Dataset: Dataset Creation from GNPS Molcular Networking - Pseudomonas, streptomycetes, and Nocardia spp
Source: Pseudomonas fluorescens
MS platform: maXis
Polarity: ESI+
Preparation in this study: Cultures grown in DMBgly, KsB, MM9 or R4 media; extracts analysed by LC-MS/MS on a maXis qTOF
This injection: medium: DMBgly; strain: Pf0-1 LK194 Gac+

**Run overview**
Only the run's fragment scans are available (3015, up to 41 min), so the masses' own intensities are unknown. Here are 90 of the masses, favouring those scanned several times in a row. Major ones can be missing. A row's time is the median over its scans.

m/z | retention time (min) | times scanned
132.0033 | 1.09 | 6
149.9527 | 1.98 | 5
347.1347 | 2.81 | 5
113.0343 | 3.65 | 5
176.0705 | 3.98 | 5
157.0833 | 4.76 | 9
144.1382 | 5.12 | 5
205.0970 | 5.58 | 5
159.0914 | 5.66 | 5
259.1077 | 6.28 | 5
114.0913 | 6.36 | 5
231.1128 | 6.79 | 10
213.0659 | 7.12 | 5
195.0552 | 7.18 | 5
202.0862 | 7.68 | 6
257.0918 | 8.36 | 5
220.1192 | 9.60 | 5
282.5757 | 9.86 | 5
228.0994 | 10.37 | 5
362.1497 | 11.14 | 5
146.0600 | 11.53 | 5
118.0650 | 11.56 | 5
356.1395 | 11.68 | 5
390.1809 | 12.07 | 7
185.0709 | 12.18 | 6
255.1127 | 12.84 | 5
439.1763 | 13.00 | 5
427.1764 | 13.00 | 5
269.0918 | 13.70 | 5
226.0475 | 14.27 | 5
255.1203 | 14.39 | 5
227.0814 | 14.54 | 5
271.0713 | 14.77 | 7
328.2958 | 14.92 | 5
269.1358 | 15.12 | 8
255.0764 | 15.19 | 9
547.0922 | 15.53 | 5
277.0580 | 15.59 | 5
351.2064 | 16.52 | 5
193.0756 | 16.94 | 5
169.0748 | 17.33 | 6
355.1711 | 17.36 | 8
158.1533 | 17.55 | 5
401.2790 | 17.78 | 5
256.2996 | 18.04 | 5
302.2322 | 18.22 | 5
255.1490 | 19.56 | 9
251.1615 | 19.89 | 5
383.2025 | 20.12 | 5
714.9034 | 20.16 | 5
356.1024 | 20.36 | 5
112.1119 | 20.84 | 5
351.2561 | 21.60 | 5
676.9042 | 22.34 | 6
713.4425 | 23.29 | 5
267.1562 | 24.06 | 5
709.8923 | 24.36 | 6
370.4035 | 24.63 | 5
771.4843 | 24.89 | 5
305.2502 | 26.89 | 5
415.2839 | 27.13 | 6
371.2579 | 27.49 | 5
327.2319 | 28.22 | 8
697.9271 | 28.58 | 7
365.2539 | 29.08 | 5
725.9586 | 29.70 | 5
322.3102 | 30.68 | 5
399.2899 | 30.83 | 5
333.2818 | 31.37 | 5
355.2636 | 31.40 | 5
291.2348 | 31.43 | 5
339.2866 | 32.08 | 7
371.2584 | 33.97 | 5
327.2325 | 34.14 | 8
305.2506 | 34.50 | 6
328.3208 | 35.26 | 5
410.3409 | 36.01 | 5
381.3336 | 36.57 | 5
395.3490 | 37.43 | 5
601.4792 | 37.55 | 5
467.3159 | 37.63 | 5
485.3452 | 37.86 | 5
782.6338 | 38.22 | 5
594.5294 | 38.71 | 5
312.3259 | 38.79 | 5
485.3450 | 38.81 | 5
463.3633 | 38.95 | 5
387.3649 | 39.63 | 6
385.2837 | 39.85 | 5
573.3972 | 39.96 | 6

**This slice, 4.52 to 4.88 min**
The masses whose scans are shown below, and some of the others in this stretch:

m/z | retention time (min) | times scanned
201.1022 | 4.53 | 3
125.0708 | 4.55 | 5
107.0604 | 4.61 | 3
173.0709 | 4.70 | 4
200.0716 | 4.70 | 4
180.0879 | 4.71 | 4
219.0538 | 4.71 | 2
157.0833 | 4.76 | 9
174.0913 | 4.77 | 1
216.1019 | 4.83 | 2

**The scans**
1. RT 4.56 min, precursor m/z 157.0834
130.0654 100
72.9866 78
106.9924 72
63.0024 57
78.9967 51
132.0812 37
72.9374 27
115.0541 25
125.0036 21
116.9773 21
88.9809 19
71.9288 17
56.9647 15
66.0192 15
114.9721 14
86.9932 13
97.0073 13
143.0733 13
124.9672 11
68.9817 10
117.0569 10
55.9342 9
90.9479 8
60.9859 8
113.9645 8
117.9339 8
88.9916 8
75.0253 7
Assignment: Best ion formula, uncertain: C6H14NaO3+. The call may need more than this one scan. Some main peaks are unassigned, so the spectrum may be mixed.

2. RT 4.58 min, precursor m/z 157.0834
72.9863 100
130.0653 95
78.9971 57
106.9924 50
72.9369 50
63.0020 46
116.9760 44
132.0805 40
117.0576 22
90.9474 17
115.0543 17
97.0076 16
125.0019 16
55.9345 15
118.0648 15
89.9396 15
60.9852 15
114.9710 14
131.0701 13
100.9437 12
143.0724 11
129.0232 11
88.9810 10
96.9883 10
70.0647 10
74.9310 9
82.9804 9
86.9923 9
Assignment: Best ion formula, uncertain: C6H14NaO3+. The call may need more than this one scan. Some main peaks are unassigned, so the spectrum may be mixed.

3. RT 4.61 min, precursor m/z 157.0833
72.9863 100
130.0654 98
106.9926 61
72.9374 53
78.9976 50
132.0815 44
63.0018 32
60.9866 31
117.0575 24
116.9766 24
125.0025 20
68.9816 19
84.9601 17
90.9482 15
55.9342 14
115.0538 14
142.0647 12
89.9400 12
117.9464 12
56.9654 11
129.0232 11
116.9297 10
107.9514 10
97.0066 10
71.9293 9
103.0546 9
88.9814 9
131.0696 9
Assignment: Best ion formula, uncertain: C6H14NaO3+. The call may need more than this one scan. Some main peaks are unassigned, so the spectrum may be mixed.

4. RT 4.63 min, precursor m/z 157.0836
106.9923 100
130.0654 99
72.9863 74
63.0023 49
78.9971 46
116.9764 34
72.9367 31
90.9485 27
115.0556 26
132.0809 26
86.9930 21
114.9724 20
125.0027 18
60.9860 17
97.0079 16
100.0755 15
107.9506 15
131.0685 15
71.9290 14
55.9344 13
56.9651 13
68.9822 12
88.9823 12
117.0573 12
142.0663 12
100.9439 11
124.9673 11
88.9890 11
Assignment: Best ion formula, uncertain: C6H14NaO3+. The call may need more than this one scan. Some main peaks are unassigned, so the spectrum may be mixed.

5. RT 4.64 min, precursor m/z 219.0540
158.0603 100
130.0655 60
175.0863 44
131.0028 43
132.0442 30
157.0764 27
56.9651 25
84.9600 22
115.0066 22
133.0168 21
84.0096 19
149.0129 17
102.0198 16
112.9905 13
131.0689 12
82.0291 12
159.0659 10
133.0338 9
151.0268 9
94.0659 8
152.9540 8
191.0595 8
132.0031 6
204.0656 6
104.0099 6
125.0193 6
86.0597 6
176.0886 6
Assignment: By mass alone: 94.0659 C6H8N+, 86.0597 C4H8NO+, 82.0291 C4H4NO+. Formula: undetermined. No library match.

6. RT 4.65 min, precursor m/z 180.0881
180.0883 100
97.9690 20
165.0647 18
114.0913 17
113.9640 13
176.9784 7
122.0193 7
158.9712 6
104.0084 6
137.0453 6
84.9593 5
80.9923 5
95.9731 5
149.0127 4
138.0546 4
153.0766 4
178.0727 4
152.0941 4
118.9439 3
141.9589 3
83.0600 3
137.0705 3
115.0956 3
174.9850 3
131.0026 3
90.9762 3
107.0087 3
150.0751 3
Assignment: The ion is C7H10N5O+. This scan alone may not settle the call.

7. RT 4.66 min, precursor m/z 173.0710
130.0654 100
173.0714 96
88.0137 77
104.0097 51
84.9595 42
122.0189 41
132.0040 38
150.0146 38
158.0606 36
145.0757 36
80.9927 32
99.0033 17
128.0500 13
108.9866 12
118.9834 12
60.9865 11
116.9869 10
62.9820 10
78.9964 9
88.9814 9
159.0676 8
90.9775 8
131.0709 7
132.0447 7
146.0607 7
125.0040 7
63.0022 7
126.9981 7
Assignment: Ion C10H9N2O+, likely [M+H]+ of C10H8N2O; structure open. Some main peaks are unassigned, so the spectrum may be mixed.

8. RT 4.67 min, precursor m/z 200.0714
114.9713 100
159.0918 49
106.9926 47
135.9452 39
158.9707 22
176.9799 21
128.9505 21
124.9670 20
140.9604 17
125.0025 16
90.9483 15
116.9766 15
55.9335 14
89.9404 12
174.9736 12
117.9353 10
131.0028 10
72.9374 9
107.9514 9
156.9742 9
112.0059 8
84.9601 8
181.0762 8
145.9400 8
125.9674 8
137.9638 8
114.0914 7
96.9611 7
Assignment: Formula: undetermined. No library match.

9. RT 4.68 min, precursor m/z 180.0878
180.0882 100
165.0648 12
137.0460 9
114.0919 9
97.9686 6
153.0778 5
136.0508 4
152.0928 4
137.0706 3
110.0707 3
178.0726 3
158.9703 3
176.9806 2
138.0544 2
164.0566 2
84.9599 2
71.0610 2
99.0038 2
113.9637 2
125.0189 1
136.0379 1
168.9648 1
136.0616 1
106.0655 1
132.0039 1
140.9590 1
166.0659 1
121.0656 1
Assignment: Ion C7H10N5O+, likely [M+H]+ of C7H9N5O; structure open. Confidence 0.96.
Fragment ions:
  71.0610: C3H7N2+
  110.0707: C5H8N3+ (loss of C2H2N2O)
  136.0379: C5H4N4O+•
  136.0508: C6H6N3O+ (loss of CH4N2)
  136.0616: C5H6N5+ (loss of C2H4O)
  137.0460: C5H5N4O+ (loss of C2H5N)
  138.0544: C5H6N4O+•
  152.0928: C6H10N5+ (loss of CO)
  153.0778: C6H9N4O+ (loss of HCN)
  164.0566: C6H6N5O+ (loss of CH4)
  165.0648: C6H7N5O+•
  180.0882: C7H10N5O+ precursor
Ranked candidates for C7H9N5O [M+H]+:
  6-(dimethylamino)-7,9-dihydropurin-8-one, CN(C)c1ncnc2[nH]c(=O)[nH]c12 (0.12)
  something else (0.88)

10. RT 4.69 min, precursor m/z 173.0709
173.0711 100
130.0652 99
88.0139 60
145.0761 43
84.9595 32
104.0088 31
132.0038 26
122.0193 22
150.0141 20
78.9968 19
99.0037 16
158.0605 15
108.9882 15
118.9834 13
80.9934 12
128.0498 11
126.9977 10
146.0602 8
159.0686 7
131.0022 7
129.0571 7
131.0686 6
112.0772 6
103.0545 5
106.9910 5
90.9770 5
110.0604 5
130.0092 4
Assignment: Ion C10H9N2O+, likely [M+H]+ of C10H8N2O; structure open.

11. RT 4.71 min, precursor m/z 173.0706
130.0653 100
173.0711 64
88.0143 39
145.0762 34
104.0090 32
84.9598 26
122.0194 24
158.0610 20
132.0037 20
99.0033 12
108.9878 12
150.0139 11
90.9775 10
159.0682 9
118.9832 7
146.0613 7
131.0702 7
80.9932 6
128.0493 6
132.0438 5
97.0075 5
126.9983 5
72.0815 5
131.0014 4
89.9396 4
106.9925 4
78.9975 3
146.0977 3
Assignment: Ion C10H9N2O+, likely [M+H]+ of C10H8N2O; structure open.

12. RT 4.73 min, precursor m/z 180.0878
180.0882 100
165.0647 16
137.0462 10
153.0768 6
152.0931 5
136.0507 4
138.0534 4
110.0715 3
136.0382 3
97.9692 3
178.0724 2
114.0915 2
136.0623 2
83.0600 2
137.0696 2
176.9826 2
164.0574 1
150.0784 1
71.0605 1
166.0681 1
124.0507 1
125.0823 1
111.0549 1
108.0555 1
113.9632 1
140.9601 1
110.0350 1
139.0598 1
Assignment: Ion C7H10N5O+, likely [M+H]+ of C7H9N5O; structure open. Confidence 0.99.
Fragment ions:
  71.0605: C3H7N2+
  83.0600: C4H7N2+ (loss of C3H3N3O)
  108.0555: C5H6N3+ (loss of C2H4N2O)
  110.0350: C4H4N3O+ (loss of C3H6N2)
  110.0715: C5H8N3+ (loss of C2H2N2O)
  111.0549: C5H7N2O+ (loss of C2H3N3)
  124.0507: C5H6N3O+ (loss of C2H4N2)
  125.0823: C5H9N4+ (loss of C2HNO)
  136.0382: C5H4N4O+•
  136.0507: C6H6N3O+ (loss of CH4N2)
  136.0623: C5H6N5+ (loss of C2H4O)
  137.0462: C5H5N4O+ (loss of C2H5N)
  137.0696: C5H7N5+•
  138.0534: C5H6N4O+•
  150.0784: C6H8N5+ (loss of CH2O)
  152.0931: C6H10N5+ (loss of CO)
  153.0768: C6H9N4O+ (loss of HCN)
  164.0574: C6H6N5O+ (loss of CH4)
  165.0647: C6H7N5O+•
  180.0882: C7H10N5O+ precursor
Ranked candidates for C7H9N5O [M+H]+:
  6-(dimethylamino)-7,9-dihydropurin-8-one, CN(C)c1ncnc2[nH]c(=O)[nH]c12 (0.12)
  something else (0.88)

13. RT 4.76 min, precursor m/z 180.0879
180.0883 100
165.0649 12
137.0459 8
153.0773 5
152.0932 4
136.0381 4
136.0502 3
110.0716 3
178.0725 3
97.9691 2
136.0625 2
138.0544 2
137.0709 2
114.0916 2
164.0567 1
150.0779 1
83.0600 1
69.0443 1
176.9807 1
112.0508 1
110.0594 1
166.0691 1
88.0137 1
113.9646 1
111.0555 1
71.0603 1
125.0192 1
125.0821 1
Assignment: Ion C7H10N5O+, likely [M+H]+ of C7H9N5O; structure open. Confidence 0.99.
Fragment ions:
  69.0443: C3H5N2+
  71.0603: C3H7N2+
  83.0600: C4H7N2+ (loss of C3H3N3O)
  110.0716: C5H8N3+ (loss of C2H2N2O)
  111.0555: C5H7N2O+ (loss of C2H3N3)
  112.0508: C4H6N3O+ (loss of C3H4N2)
  125.0821: C5H9N4+ (loss of C2HNO)
  136.0381: C5H4N4O+•
  136.0502: C6H6N3O+ (loss of CH4N2)
  136.0625: C5H6N5+ (loss of C2H4O)
  137.0459: C5H5N4O+ (loss of C2H5N)
  138.0544: C5H6N4O+•
  150.0779: C6H8N5+ (loss of CH2O)
  152.0932: C6H10N5+ (loss of CO)
  153.0773: C6H9N4O+ (loss of HCN)
  164.0567: C6H6N5O+ (loss of CH4)
  165.0649: C6H7N5O+•
  180.0883: C7H10N5O+ precursor
Ranked candidates for C7H9N5O [M+H]+:
  6-(dimethylamino)-7,9-dihydropurin-8-one, CN(C)c1ncnc2[nH]c(=O)[nH]c12 (0.12)
  something else (0.88)

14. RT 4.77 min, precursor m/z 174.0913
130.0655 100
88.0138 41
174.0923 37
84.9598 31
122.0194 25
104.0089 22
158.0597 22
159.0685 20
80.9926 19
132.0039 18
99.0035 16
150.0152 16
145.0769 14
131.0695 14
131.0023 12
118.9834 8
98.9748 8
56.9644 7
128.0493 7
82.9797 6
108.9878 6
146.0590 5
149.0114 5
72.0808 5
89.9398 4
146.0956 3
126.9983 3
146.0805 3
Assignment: Best ion formula, uncertain: C11H12NO+. Some main peaks are unassigned, so the spectrum may be mixed.

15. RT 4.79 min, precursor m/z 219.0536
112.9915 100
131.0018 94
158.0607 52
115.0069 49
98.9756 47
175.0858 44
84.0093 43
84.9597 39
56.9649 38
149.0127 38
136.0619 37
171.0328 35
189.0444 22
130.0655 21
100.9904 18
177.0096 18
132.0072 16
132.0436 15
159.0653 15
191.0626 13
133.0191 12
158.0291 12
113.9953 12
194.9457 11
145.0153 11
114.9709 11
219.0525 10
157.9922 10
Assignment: Neutral losses: CH2O to 189.0444. Formula: undetermined. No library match.

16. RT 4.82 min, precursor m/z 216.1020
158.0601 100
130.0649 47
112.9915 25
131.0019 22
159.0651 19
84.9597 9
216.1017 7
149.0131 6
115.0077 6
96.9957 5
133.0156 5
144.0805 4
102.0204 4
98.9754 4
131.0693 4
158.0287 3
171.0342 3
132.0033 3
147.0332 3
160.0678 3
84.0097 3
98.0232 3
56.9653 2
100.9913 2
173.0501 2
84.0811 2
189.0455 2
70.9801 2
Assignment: Ion C13H14NO2+, likely [M+H]+ of C13H13NO2; structure open. Confidence 0.95.
Fragment ions:
  130.0649: C9H8N+ (loss of C4H6O2)
  144.0805: C10H10N+ (loss of C3H4O2)
  158.0601: C10H8NO+ (loss of C3H6O)
  216.1017: C13H14NO2+ precursor

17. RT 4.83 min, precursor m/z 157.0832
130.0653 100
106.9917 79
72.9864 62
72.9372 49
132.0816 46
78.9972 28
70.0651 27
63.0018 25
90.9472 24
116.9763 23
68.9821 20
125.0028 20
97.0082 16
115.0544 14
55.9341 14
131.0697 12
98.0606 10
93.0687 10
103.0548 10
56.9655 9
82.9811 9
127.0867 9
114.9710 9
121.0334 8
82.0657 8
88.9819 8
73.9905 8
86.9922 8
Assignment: Neutral losses: CH2O2 + H2O to 93.0687. By mass alone: 98.0606 C5H8NO+, 82.0657 C5H8N+. Formula: undetermined. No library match.

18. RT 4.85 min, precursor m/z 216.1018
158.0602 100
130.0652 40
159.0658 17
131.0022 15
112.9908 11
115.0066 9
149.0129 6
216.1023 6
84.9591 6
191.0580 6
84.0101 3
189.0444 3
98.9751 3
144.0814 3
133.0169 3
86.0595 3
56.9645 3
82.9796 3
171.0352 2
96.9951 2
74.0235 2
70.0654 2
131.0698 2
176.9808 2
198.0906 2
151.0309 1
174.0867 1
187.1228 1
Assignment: Ion C13H14NO2+, likely [M+H]+ of C13H13NO2; structure open. Confidence 0.96.
Fragment ions:
  130.0652: C9H8N+ (loss of C4H6O2)
  158.0602: C10H8NO+ (loss of C3H6O)
  216.1023: C13H14NO2+ precursor

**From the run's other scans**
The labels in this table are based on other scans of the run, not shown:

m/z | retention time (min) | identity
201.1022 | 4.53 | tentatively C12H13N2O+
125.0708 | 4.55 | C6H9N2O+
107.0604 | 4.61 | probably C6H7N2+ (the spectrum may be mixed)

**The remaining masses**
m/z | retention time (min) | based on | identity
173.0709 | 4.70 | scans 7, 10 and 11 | probably C10H8N2O [M+H]+ (the spectrum may be mixed)
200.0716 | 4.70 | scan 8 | unassigned
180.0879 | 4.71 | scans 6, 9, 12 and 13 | probably C7H9N5O [M+H]+
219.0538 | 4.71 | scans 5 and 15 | unassigned
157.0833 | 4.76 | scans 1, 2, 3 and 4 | tentatively C6H14NaO3+ (the spectrum may be mixed)
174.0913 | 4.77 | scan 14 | tentatively C11H12NO+ (the spectrum may be mixed)
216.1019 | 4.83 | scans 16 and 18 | probably C13H13NO2 [M+H]+